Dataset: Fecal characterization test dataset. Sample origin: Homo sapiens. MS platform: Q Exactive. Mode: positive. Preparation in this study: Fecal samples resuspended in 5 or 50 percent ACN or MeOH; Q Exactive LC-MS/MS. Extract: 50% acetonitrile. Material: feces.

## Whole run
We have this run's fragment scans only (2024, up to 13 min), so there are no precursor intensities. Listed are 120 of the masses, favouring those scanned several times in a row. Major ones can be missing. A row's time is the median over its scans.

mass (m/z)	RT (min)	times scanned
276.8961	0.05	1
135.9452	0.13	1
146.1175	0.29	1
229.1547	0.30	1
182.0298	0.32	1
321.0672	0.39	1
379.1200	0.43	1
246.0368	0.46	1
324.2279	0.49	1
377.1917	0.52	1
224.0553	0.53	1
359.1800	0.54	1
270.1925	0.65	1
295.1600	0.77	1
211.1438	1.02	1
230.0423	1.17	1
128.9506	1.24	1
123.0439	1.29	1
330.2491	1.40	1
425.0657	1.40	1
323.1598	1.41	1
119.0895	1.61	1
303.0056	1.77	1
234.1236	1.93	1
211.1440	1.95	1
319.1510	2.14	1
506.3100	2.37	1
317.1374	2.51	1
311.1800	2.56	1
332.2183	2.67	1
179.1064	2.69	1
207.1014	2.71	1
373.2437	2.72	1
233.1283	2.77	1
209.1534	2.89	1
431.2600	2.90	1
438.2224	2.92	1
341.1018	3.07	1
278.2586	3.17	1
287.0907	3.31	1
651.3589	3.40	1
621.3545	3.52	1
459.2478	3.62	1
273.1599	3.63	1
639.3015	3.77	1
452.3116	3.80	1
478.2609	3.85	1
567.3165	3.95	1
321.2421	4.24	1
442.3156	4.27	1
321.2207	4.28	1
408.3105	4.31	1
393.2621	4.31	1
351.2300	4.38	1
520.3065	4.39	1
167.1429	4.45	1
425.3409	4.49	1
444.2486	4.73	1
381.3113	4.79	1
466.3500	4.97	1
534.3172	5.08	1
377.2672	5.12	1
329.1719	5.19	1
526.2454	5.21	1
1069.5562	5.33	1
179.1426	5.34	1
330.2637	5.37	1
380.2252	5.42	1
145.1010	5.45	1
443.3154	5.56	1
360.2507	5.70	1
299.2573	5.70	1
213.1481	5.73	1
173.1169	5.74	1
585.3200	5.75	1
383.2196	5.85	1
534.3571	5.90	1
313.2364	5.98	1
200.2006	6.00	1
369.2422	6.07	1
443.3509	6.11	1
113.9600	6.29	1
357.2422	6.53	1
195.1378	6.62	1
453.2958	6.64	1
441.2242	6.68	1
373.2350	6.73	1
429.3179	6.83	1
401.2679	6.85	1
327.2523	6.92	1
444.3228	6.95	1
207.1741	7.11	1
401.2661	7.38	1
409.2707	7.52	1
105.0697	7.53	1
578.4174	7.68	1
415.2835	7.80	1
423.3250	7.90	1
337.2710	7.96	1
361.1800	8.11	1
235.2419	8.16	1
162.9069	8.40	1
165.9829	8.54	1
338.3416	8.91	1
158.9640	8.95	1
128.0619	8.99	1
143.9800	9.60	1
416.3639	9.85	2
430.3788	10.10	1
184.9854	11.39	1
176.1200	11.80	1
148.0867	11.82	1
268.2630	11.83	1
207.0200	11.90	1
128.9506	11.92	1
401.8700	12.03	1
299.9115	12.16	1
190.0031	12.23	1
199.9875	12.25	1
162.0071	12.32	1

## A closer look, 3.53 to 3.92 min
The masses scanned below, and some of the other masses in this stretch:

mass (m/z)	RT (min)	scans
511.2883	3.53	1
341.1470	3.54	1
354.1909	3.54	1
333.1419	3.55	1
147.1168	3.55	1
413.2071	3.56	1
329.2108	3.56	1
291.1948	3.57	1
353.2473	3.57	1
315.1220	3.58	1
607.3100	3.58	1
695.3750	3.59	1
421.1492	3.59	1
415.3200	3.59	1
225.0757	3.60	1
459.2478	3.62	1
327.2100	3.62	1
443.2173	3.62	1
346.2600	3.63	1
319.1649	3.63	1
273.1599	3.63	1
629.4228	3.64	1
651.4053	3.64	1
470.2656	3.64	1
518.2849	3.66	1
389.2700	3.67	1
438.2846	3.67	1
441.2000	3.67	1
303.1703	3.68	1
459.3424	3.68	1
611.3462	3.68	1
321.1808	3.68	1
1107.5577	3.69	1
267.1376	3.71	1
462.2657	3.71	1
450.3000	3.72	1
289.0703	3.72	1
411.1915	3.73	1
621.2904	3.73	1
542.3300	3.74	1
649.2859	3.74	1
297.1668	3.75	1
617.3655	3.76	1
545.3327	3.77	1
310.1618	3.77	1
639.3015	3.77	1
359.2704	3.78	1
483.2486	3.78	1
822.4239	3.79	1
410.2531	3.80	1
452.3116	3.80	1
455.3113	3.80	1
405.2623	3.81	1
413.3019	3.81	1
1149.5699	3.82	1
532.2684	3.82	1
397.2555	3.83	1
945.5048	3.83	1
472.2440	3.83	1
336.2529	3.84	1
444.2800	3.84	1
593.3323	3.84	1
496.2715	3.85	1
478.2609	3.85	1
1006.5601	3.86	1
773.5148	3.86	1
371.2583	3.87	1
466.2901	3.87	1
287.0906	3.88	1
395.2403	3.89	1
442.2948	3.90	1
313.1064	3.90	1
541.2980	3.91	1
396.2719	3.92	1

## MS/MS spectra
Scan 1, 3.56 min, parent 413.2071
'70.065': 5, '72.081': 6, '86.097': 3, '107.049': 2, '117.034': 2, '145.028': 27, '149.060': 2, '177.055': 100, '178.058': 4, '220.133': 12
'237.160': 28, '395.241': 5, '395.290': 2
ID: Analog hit: Diferuloyl putrescine | COc1cc(C=CC(=O)NCCCCNC(=O)C=Cc2ccc(O)c(OC)c2)ccc1O | [M+H]+ | delta -27.9949 | -CO. Formula C23H28N2O5, [M+H]+. The scaffold is a hypothesis.
Annotated peaks: 117.034: C8H5O+; 145.028: C9H5O2+; 149.060: C9H9O2+; 177.055: C10H9O3+; 220.133: C13H18NO2+; 237.160: C13H21N2O2+

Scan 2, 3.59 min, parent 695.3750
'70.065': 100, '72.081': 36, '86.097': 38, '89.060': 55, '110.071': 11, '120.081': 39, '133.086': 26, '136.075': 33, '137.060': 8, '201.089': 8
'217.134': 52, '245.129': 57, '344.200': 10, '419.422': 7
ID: C36H51N6O8+; most likely C36H50N6O8 as [M+H]+. No structure assigned. Likely class: Polypeptides.
Annotated peaks: 70.065: C4H8N+; 72.081: C4H10N+; 86.097: C5H12N+; 110.071: C5H8N3+; 120.081: C8H10N+; 136.075: C8H10NO+; 137.060: C8H9O2+; 201.089: C9H9N6+; 217.134: C13H17N2O+; 245.129: C14H17N2O2+; 344.200: C24H26NO+
Possible structures for C36H50N6O8 [M+H]+ (probability): CC(NC(=O)C(N)Cc1ccc(O)cc1)C(=O)N1CCCC1C(=O)NC(Cc1ccccc1)C(=O)NC(C(=O)NC(C(=O)O)C(C)C)C(C)C (in silico): 23%; none of these: 77%

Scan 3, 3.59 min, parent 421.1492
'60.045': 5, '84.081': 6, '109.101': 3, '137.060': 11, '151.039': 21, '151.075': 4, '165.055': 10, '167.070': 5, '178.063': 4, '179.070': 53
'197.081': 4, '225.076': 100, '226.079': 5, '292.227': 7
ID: The ion is C21H25O9+.
Annotated peaks: 137.060: C8H9O2+; 151.039: C8H7O3+; 151.075: C9H11O2+; 165.055: C9H9O3+; 167.070: C9H11O3+; 179.070: C10H11O3+; 197.081: C10H13O4+; 225.076: C11H13O5+

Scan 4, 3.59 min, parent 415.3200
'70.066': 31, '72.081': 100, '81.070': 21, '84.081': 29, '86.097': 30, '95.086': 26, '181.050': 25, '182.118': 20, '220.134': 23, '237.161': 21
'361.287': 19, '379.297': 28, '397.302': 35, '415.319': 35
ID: Small ions: 95.086 C7H11+, 86.097 C5H12N+, 84.081 C5H10N+, 81.070 C6H9+, 72.081 C4H10N+, 70.066 C4H8N+. Commonly read as 86.097 (leucine or isoleucine immonium), 84.081 (lysine or pipecolate immonium), 70.066 (proline immonium), though other structures fit. No confident formula. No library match.

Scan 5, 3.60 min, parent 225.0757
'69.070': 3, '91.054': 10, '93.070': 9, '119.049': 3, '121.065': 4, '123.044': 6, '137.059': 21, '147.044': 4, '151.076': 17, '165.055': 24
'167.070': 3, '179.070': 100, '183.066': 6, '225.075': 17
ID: The ion is C11H13O5+.
Annotated peaks: 91.054: C7H7+; 93.070: C7H9+; 123.044: C7H7O2+; 137.059: C8H9O2+ loss of C3H4O3; 151.076: C9H11O2+ loss of C2H2O3; 165.055: C9H9O3+ loss of C2H4O2; 179.070: C10H11O3+ loss of CH2O2; 183.066: C9H11O4+ loss of C2H2O; 225.075: C11H13O5+ precursor

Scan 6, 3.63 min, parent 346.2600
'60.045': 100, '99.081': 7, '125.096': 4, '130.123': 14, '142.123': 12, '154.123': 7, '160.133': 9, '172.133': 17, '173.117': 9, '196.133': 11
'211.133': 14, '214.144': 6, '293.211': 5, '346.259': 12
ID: Small ions: 173.117 C9H17O3+, 172.133 C9H18NO2+, 160.133 C8H18NO2+, 154.123 C9H16NO+, 142.123 C8H16NO+, 130.123 C7H16NO+, 99.081 C6H11O+, 60.045 C2H6NO+. No confident formula. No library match.

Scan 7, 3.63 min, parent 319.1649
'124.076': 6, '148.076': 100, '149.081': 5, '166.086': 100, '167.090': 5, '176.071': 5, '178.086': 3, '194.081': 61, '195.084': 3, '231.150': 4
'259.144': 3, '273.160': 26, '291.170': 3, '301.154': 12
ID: C17H23N2O4+; most likely C17H22N2O4 as [M+H]+. No structure assigned.
Annotated peaks: 124.076: C7H10NO+; 148.076: C9H10NO+; 166.086: C9H12NO2+; 176.071: C10H10NO2+; 194.081: C10H12NO3+; 273.160: C16H21N2O2+ loss of CH2O2; 301.154: C17H21N2O3+ loss of H2O

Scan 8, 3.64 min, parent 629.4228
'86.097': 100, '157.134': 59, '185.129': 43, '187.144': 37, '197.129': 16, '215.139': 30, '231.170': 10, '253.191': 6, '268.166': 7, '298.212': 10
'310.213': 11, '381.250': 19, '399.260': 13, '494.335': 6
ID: C30H57N6O8+; most likely C30H56N6O8 as [M+H]+. No structure assigned.
Annotated peaks: 86.097: C5H12N+; 157.134: C8H17N2O+; 185.129: C9H17N2O2+; 187.144: C9H19N2O2+; 197.129: C10H17N2O2+; 215.139: C10H19N2O3+; 231.170: C11H23N2O3+; 253.191: C14H25N2O2+; 268.166: C13H22N3O3+; 298.212: C15H28N3O3+; 310.213: C16H28N3O3+; 399.260: C19H35N4O5+; 494.335: C25H44N5O5+

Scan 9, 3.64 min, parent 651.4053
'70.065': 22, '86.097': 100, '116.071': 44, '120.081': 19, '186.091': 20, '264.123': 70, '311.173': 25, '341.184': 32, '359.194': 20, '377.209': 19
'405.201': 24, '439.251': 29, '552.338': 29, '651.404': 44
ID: Appears at about the same time as scan 8, and together they fit one molecule, C30H56N6O8, as [M+H]+ there and [M+Na]+ here. The ion is then C30H56N6NaO8+.
Annotated peaks: 70.065: C4H8N+; 86.097: C5H12N+; 116.071: C5H10NO2+; 120.081: C8H10N+; 186.091: C12H12NO+; 311.173: C17H24N2NaO2+; 341.184: C18H26N2NaO3+; 359.194: C18H28N2NaO4+; 405.201: C19H30N2NaO6+; 651.404: C30H56N6NaO8+ precursor

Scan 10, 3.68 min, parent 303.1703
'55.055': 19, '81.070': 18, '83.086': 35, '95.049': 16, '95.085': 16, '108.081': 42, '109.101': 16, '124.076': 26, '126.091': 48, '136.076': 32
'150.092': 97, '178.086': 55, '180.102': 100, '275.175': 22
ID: The ion is C17H23N2O3+.
Annotated peaks: 55.055: C4H7+; 81.070: C6H9+; 83.086: C6H11+; 95.049: C6H7O+; 95.085: C7H11+; 108.081: C7H10N+; 109.101: C8H13+; 124.076: C7H10NO+; 126.091: C7H12NO+; 136.076: C8H10NO+; 150.092: C9H12NO+; 178.086: C10H12NO2+; 180.102: C10H14NO2+; 275.175: C16H23N2O2+ loss of CO

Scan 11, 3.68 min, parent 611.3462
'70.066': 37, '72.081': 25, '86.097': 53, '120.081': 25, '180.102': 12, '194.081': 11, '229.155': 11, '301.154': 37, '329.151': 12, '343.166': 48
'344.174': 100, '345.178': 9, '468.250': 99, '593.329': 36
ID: Tentative composition C33H47N4O7+.
Annotated peaks: 70.066: C4H8N+; 72.081: C4H10N+; 86.097: C5H12N+; 120.081: C8H10N+; 180.102: C10H14NO2+; 194.081: C10H12NO3+; 229.155: C11H21N2O3+; 301.154: C17H21N2O3+; 329.151: C18H21N2O4+; 343.166: C19H23N2O4+; 344.174: C19H24N2O4+•; 468.250: C26H34N3O5+

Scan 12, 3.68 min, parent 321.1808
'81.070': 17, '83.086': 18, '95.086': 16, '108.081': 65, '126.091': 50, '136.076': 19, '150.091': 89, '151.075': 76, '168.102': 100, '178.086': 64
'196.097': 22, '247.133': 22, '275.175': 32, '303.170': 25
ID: C17H25N2O4+; most likely C17H24N2O4 as [M+H]+. No structure assigned.
Annotated peaks: 81.070: C6H9+; 83.086: C6H11+; 95.086: C7H11+; 108.081: C7H10N+; 126.091: C7H12NO+; 136.076: C8H10NO+; 150.091: C9H12NO+; 151.075: C9H11O2+; 168.102: C9H14NO2+; 178.086: C10H12NO2+; 196.097: C10H14NO3+; 247.133: C15H19O3+ loss of C2H6N2O; 275.175: C16H23N2O2+ loss of CH2O2; 303.170: C17H23N2O3+ loss of H2O

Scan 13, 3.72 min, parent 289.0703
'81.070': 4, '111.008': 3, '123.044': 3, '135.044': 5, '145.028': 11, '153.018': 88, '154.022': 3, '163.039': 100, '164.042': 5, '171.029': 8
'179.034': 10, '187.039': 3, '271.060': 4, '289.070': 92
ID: [M+H]+ of Eriodictyol (C15H12O6); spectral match. O=C1CC(c2ccc(O)c(O)c2)Oc2cc(O)cc(O)c21 The spectrum does not separate it from 3-(3,4-Dihydroxyphenyl)-1-(2,4,6-trihydroxyphenyl)prop-2-en-1-one (O=C(C=Cc1ccc(O)c(O)c1)c1c(O)cc(O)cc1O). Belongs to Phenylpropanoids and polyketides / Flavonoids.
Annotated peaks: 111.008: C5H3O3+; 123.044: C7H7O2+; 135.044: C8H7O2+; 145.028: C9H5O2+; 153.018: C7H5O4+; 163.039: C9H7O3+; 171.029: C7H7O5+; 179.034: C9H7O4+; 187.039: C11H7O3+; 271.060: C15H11O5+ loss of H2O; 289.070: C15H13O6+ precursor

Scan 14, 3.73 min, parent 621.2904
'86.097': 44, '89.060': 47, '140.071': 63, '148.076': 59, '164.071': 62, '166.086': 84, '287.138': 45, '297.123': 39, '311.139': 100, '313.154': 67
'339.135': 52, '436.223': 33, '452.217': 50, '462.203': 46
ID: C33H41N4O8+; most likely C33H40N4O8 as [M+H]+. No structure assigned. Likely class: Tetrapyrroles and derivatives.
Annotated peaks: 86.097: C5H12N+; 140.071: C7H10NO2+; 148.076: C9H10NO+; 164.071: C9H10NO2+; 166.086: C9H12NO2+; 287.138: C16H19N2O3+; 297.123: C17H17N2O3+; 311.139: C18H19N2O3+; 313.154: C18H21N2O3+; 339.135: C22H17N3O+•; 436.223: C25H30N3O4+; 452.217: C25H30N3O5+; 462.203: C26H28N3O5+

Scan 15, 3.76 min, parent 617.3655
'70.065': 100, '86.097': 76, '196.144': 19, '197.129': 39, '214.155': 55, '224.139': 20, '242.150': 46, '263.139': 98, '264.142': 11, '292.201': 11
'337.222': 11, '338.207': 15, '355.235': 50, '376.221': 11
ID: C31H49N6O7+; most likely C31H48N6O7 as [M+H]+. No structure assigned. Likely class: Polypeptides.
Annotated peaks: 70.065: C4H8N+; 86.097: C5H12N+; 196.144: C10H18N3O+; 197.129: C10H17N2O2+; 214.155: C10H20N3O2+; 224.139: C11H18N3O2+; 242.150: C11H20N3O3+; 263.139: C14H19N2O3+; 292.201: C16H26N3O2+; 338.207: C17H28N3O4+; 355.235: C17H31N4O4+

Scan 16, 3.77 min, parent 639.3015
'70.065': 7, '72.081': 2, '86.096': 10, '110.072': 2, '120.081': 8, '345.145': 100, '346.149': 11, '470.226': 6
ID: Small ions: 120.081 C8H10N+, 86.096 C5H12N+, 70.065 C4H8N+. No confident formula. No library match.

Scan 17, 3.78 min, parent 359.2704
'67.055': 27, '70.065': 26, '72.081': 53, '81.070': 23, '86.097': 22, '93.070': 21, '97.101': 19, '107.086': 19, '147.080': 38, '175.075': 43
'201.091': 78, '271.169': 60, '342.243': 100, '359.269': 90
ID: Small ions: 107.086 C8H11+, 97.101 C7H13+, 93.070 C7H9+, 86.097 C5H12N+, 81.070 C6H9+, 72.081 C4H10N+, 70.065 C4H8N+, 67.055 C5H7+. Commonly read as 86.097 (leucine or isoleucine immonium), 70.065 (proline immonium), though other structures fit. No confident formula. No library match.

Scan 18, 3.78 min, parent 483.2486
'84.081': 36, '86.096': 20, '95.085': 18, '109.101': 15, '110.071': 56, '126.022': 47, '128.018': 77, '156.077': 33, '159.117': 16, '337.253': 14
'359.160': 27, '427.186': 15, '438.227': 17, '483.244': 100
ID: Losses from the precursor: CH3NO to 438.227, C4H8 to 427.186. Small ions: 159.117 C12H15+, 156.077 C6H10N3O2+, 110.071 C5H8N3+, 109.101 C8H13+, 95.085 C7H11+, 86.096 C5H12N+, 84.081 C5H10N+. Commonly read as 110.071 (histidine immonium), 86.096 (leucine or isoleucine immonium), 84.081 (lysine or pipecolate immonium), though other structures fit. No confident formula. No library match.

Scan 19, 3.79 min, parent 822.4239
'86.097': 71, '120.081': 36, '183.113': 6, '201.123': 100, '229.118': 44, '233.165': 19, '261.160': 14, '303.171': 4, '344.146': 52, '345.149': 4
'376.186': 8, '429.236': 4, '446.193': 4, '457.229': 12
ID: C38H60N7O13+; most likely C38H59N7O13 as [M+H]+. No structure assigned. Likely class: Polypeptides.
Annotated peaks: 86.097: C5H12N+; 120.081: C8H10N+; 183.113: C9H15N2O2+; 201.123: C9H17N2O3+; 229.118: C10H17N2O4+; 233.165: C14H21N2O+; 261.160: C15H21N2O2+; 303.171: C17H23N2O3+; 376.186: C19H26N3O5+

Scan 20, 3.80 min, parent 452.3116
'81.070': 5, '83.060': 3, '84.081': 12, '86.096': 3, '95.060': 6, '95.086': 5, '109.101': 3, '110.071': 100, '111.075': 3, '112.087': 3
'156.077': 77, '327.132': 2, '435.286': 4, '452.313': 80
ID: The ion is best explained as C24H42N3O5+.
Annotated peaks: 81.070: C6H9+; 84.081: C5H10N+; 95.060: C5H7N2+; 95.086: C7H11+; 110.071: C5H8N3+; 156.077: C6H10N3O2+; 452.313: C24H42N3O5+ precursor

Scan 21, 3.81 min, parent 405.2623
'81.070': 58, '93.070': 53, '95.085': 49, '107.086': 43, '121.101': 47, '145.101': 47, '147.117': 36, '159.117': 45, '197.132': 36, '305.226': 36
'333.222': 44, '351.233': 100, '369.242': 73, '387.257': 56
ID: Losses from the precursor: 2 H2O to 369.242. Small ions: 159.117 C12H15+, 147.117 C11H15+, 145.101 C11H13+, 121.101 C9H13+, 107.086 C8H11+, 95.085 C7H11+, 93.070 C7H9+, 81.070 C6H9+. No confident formula. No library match.

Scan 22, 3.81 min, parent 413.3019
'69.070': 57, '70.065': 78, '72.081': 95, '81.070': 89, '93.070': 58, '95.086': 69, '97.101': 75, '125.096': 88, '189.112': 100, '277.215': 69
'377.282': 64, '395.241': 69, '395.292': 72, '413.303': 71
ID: Losses from the precursor: H2O to 395.292, 2 H2O to 377.282. Small ions: 125.096 C8H13O+, 97.101 C7H13+, 95.086 C7H11+, 93.070 C7H9+, 81.070 C6H9+, 72.081 C4H10N+, 70.065 C4H8N+, 69.070 C5H9+. Commonly read as 70.065 (proline immonium), though other structures fit. Formula candidates: C22H41N2O5+ 0.12. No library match.

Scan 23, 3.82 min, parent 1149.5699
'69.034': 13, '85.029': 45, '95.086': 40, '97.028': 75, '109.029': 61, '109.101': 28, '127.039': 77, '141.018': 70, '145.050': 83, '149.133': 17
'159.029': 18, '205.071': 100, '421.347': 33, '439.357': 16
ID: [M+H]+ of C55H88O25; a weak lead is CC(=O)OC1CC(C)(C)CC2C3=CCC4C5(C)CCC(OC6OC(C(=O)O)C(O)C(OC7OCC(O)C(O)C7OC7OC(CO)C(O)C(O)C7O)C6OC6OC(CO)C(O)C(O)C6O)C(C)(C)C5CCC4(C)C3(C)CC(O)C12CO or something close to it.
Annotated peaks: 69.034: C4H5O+; 85.029: C4H5O2+; 95.086: C7H11+; 97.028: C5H5O2+; 109.029: C6H5O2+; 109.101: C8H13+; 127.039: C6H7O3+; 141.018: C6H5O4+; 145.050: C6H9O4+; 149.133: C11H17+; 159.029: C6H7O5+; 205.071: C8H13O6+; 421.347: C30H45O+; 439.357: C30H47O2+

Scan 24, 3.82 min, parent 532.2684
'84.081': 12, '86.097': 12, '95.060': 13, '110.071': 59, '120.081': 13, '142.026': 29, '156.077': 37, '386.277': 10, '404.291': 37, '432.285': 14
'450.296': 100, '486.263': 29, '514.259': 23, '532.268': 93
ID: Losses from the precursor: H2O to 514.259, CH2O2 to 486.263. Formula candidates: C24H42N3O8S+ 0.59. If right, neutral C24H41N3O8S, [M+H]+. If C24H42N3O8S+: fragments: 514.259 C24H40N3O7S+, 486.263 C23H40N3O6S+, 450.296 C24H40N3O5+, 432.285 C24H38N3O4+, 404.291 C23H38N3O3+, 156.077 C6H10N3O2+, 120.081 C8H10N+, 110.071 C5H8N3+, 95.060 C5H7N2+, 86.097 C5H12N+, 84.081 C5H10N+. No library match.

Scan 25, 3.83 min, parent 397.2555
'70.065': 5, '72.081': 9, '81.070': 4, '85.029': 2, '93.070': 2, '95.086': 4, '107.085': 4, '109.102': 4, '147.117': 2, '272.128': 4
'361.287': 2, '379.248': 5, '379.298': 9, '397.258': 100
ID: Small ions: 147.117 C11H15+, 109.102 C8H13+, 107.085 C8H11+, 95.086 C7H11+, 93.070 C7H9+, 85.029 C4H5O2+, 81.070 C6H9+, 72.081 C4H10N+, 70.065 C4H8N+. Commonly read as 70.065 (proline immonium), though other structures fit. No confident formula. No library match.

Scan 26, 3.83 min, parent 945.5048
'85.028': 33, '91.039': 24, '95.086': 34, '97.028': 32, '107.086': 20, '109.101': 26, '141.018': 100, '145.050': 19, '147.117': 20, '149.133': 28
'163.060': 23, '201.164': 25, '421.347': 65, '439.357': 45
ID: C47H77O19+; most likely C47H76O19 as [M+H]+. No structure assigned.
Annotated peaks: 85.028: C4H5O2+; 91.039: C3H7O3+; 95.086: C7H11+; 97.028: C5H5O2+; 107.086: C8H11+; 109.101: C8H13+; 141.018: C6H5O4+; 145.050: C6H9O4+; 147.117: C11H15+; 149.133: C11H17+; 163.060: C6H11O5+; 201.164: C15H21+; 421.347: C30H45O+; 439.357: C30H47O2+
Possible structures for C47H76O19 [M+H]+ (probability): Kudzusaponin SA2, CC1(C)CC2C3=CCC4C5(C)CCC(OC6OC(C(=O)O)C(O)C(O)C6OC6OC(CO)C(O)C(O)C6O)C(C)(CO)C5CCC4(C)C3(C)CCC2(C)C(OC2OCC(O)C(O)C2O)C1O: 15%; none of these: 85%

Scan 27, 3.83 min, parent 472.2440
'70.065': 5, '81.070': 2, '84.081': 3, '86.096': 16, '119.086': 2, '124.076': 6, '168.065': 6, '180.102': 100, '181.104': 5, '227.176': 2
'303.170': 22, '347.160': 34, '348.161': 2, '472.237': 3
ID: Tentative composition C25H34N3O6+. This spectrum alone may not be enough to confirm it.
Annotated peaks: 70.065: C4H8N+; 86.096: C5H12N+; 124.076: C7H10NO+; 168.065: C8H10NO3+; 180.102: C10H14NO2+; 303.170: C17H23N2O3+; 347.160: C18H23N2O5+
Possible structures for C25H33N3O6 [M+H]+ (probability): O=C(C=Cc1ccc(O)c(O)c1)NCCCCNCCCNC(=O)CCc1ccc(O)c(O)c1: 14%; NCCCCN(CCCNC(=O)CCc1ccc(O)c(O)c1)C(=O)C=Cc1ccc(O)c(O)c1 (in silico): 3%; none of these: 83%

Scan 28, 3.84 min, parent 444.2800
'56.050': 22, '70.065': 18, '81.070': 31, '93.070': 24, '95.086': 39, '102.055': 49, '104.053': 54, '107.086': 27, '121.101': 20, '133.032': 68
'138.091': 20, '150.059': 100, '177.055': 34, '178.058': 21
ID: Small ions: 138.091 C8H12NO+, 121.101 C9H13+, 107.086 C8H11+, 102.055 C4H8NO2+, 95.086 C7H11+, 93.070 C7H9+, 81.070 C6H9+, 70.065 C4H8N+, 56.050 C3H6N+. Commonly read as 70.065 (proline immonium), though other structures fit. No confident formula. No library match.

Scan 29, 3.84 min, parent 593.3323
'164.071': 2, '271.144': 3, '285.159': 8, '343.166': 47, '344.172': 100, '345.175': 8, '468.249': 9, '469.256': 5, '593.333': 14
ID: C33H45N4O6+; most likely C33H44N4O6 as [M+H]+. No structure assigned. Likely class: Tetrapyrroles and derivatives.
Annotated peaks: 285.159: C17H21N2O2+; 343.166: C19H23N2O4+; 344.172: C19H24N2O4+•; 468.249: C26H34N3O5+; 593.333: C33H45N4O6+ precursor
Possible structures for C33H44N4O6 [M+H]+ (probability): CCC1=C(C)C(Cc2[nH]c(C=C3N=C(CC4NC(=O)C(C)C4CC)C(C)=C3CCC(=O)O)c(CCC(=O)O)c2C)NC1=O (in silico): 16%; none of these: 84%

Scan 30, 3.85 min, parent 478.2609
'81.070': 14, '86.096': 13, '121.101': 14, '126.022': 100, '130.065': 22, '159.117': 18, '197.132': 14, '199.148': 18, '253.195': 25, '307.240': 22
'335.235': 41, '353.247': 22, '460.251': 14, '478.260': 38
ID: C26H40NO5S+; most likely C26H43NO7S as [M+H-2H2O]+. No structure assigned. Likely class: Steroids and steroid derivatives.
Annotated peaks: 81.070: C6H9+; 86.096: C5H12N+; 121.101: C9H13+; 126.022: C2H8NO3S+; 130.065: C9H8N+; 159.117: C12H15+; 197.132: C15H17+; 199.148: C15H19+; 253.195: C19H25+; 353.247: C24H33O2+; 460.251: C26H38NO4S+ loss of H2O; 478.260: C26H40NO5S+ precursor
Possible structures (probability): CC(=CCC(=O)NCCS(=O)(=O)O)C1CCC2C3C(O)C(O)C4CC(O)CCC4(C)C3CCC12C as [M+H-2H2O]+ (in silico): 9%; CC(=CCC(=O)NCCS(=O)(=O)O)C1CCC2C3C(O)CC4CC(=O)CCC4(C)C3CCC12C as [M+H-H2O]+: 5%; none of these: 86%

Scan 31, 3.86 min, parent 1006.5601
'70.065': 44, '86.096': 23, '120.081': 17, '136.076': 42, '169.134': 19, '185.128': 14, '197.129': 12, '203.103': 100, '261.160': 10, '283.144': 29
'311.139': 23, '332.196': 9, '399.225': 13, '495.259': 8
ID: Tentative composition C51H76N9O12+.
Annotated peaks: 70.065: C4H8N+; 86.096: C5H12N+; 120.081: C8H10N+; 136.076: C8H10NO+; 169.134: C9H17N2O+; 185.128: C9H17N2O2+; 197.129: C10H17N2O2+; 203.103: C8H15N2O4+; 261.160: C15H21N2O2+; 283.144: C17H19N2O2+; 311.139: C18H19N2O3+; 332.196: C18H26N3O3+

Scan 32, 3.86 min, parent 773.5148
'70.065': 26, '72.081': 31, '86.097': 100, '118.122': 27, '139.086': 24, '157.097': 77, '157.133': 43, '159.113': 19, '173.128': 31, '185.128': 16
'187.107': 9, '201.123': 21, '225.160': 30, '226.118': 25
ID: Tentative composition C36H69N8O10+.
Annotated peaks: 70.065: C4H8N+; 72.081: C4H10N+; 86.097: C5H12N+; 118.122: C6H16NO+; 139.086: C7H11N2O+; 157.097: C7H13N2O2+; 157.133: C8H17N2O+; 159.113: C7H15N2O2+; 173.128: C8H17N2O2+; 185.128: C9H17N2O2+; 187.107: C8H15N2O3+; 201.123: C9H17N2O3+; 225.160: C12H21N2O2+; 226.118: C10H16N3O3+

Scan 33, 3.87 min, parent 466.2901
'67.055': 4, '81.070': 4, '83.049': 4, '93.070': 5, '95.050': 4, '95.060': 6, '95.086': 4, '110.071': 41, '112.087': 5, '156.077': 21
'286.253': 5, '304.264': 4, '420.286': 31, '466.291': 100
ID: Tentative composition C24H40N3O6+.
Annotated peaks: 67.055: C5H7+; 81.070: C6H9+; 83.049: C5H7O+; 93.070: C7H9+; 95.050: C6H7O+; 95.060: C5H7N2+; 95.086: C7H11+; 110.071: C5H8N3+; 112.087: C5H10N3+; 156.077: C6H10N3O2+; 286.253: C20H32N+; 304.264: C20H34NO+; 420.286: C23H38N3O4+ loss of CH2O2; 466.291: C24H40N3O6+ precursor

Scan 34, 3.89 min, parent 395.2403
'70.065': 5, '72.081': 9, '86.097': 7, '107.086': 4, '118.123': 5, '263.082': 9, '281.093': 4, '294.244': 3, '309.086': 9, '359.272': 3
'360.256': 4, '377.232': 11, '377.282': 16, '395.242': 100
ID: Small ions: 118.123 C6H16NO+, 107.086 C8H11+, 86.097 C5H12N+, 72.081 C4H10N+, 70.065 C4H8N+. Commonly read as 86.097 (leucine or isoleucine immonium), 70.065 (proline immonium), though other structures fit. No confident formula. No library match.

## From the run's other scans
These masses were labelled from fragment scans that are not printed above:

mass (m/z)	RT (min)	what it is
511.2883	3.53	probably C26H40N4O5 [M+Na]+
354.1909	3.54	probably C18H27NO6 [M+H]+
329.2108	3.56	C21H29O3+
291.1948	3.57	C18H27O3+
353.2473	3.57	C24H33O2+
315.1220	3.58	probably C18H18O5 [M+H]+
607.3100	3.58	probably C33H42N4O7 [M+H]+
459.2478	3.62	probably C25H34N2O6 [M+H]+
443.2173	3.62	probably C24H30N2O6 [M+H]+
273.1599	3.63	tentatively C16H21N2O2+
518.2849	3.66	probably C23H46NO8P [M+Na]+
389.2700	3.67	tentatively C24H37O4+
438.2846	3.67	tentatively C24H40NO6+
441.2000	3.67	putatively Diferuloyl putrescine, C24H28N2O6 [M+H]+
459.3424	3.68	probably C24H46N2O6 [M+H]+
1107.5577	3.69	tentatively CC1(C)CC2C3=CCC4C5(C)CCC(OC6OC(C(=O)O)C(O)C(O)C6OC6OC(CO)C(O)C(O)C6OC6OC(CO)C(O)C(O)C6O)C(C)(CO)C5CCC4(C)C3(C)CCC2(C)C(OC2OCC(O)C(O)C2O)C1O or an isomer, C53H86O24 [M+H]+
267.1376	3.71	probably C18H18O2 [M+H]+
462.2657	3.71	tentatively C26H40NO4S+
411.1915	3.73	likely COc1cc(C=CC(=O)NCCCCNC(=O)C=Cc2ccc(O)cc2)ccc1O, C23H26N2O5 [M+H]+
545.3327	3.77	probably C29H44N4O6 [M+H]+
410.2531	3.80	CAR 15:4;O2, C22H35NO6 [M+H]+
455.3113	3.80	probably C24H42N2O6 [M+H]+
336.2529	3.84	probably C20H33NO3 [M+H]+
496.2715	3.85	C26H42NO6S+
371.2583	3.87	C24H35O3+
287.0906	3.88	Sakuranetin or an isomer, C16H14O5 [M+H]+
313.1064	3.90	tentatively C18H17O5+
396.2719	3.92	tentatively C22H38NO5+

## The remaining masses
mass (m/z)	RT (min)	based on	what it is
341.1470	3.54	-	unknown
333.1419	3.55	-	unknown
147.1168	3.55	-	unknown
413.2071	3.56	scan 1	probably C23H28N2O5 [M+H]+
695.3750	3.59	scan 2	probably C36H50N6O8 [M+H]+
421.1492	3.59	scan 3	C21H25O9+
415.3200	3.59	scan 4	unknown
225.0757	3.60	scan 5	C11H13O5+
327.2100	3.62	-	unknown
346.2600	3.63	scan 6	unknown
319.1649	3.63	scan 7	probably C17H22N2O4 [M+H]+
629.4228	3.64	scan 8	probably C30H56N6O8 [M+H]+
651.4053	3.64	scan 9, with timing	probably [M+Na]+ of the molecule that gives 629.4228 (C30H56N6O8)
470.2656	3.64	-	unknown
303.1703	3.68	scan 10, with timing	probably [M+H-H2O]+ of the molecule that gives 321.1808 (C17H24N2O4)
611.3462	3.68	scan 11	tentatively C33H47N4O7+
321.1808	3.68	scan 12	probably C17H24N2O4 [M+H]+
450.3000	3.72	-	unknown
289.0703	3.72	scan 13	putatively Eriodictyol or an isomer, C15H12O6 [M+H]+
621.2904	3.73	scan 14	probably C33H40N4O8 [M+H]+
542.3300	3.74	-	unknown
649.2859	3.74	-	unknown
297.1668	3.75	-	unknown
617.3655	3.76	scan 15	probably C31H48N6O7 [M+H]+
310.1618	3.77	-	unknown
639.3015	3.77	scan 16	unknown
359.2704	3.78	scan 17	unknown
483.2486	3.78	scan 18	unknown
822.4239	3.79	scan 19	probably C38H59N7O13 [M+H]+
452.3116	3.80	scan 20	C24H42N3O5+
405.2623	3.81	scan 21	unknown
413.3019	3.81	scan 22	unknown
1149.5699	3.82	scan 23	tentatively CC(=O)OC1CC(C)(C)CC2C3=CCC4C5(C)CCC(OC6OC(C(=O)O)C(O)C(OC7OCC(O)C(O)C7OC7OC(CO)C(O)C(O)C7O)C6OC6OC(CO)C(O)C(O)C6O)C(C)(C)C5CCC4(C)C3(C)CC(O)C12CO or an isomer, C55H88O25 [M+H]+
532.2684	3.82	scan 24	unknown
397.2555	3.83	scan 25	unknown
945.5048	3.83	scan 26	probably C47H76O19 [M+H]+
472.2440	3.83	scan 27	tentatively C25H34N3O6+
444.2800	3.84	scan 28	unknown
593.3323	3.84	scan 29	probably C33H44N4O6 [M+H]+
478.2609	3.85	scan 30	probably C26H43NO7S [M+H-2H2O]+
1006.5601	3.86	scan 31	tentatively C51H76N9O12+
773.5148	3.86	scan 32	tentatively C36H69N8O10+
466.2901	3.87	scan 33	tentatively C24H40N3O6+
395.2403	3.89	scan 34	unknown
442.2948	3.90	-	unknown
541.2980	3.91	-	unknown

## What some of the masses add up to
- At 3.64 min, 2 masses probably come from one molecule, C30H56N6O8: 629.4228 [M+H]+ and 651.4053 [M+Na]+.
- At 3.68 min, 2 masses probably come from one molecule, C17H24N2O4: 321.1808 [M+H]+ and 303.1703 [M+H-H2O]+.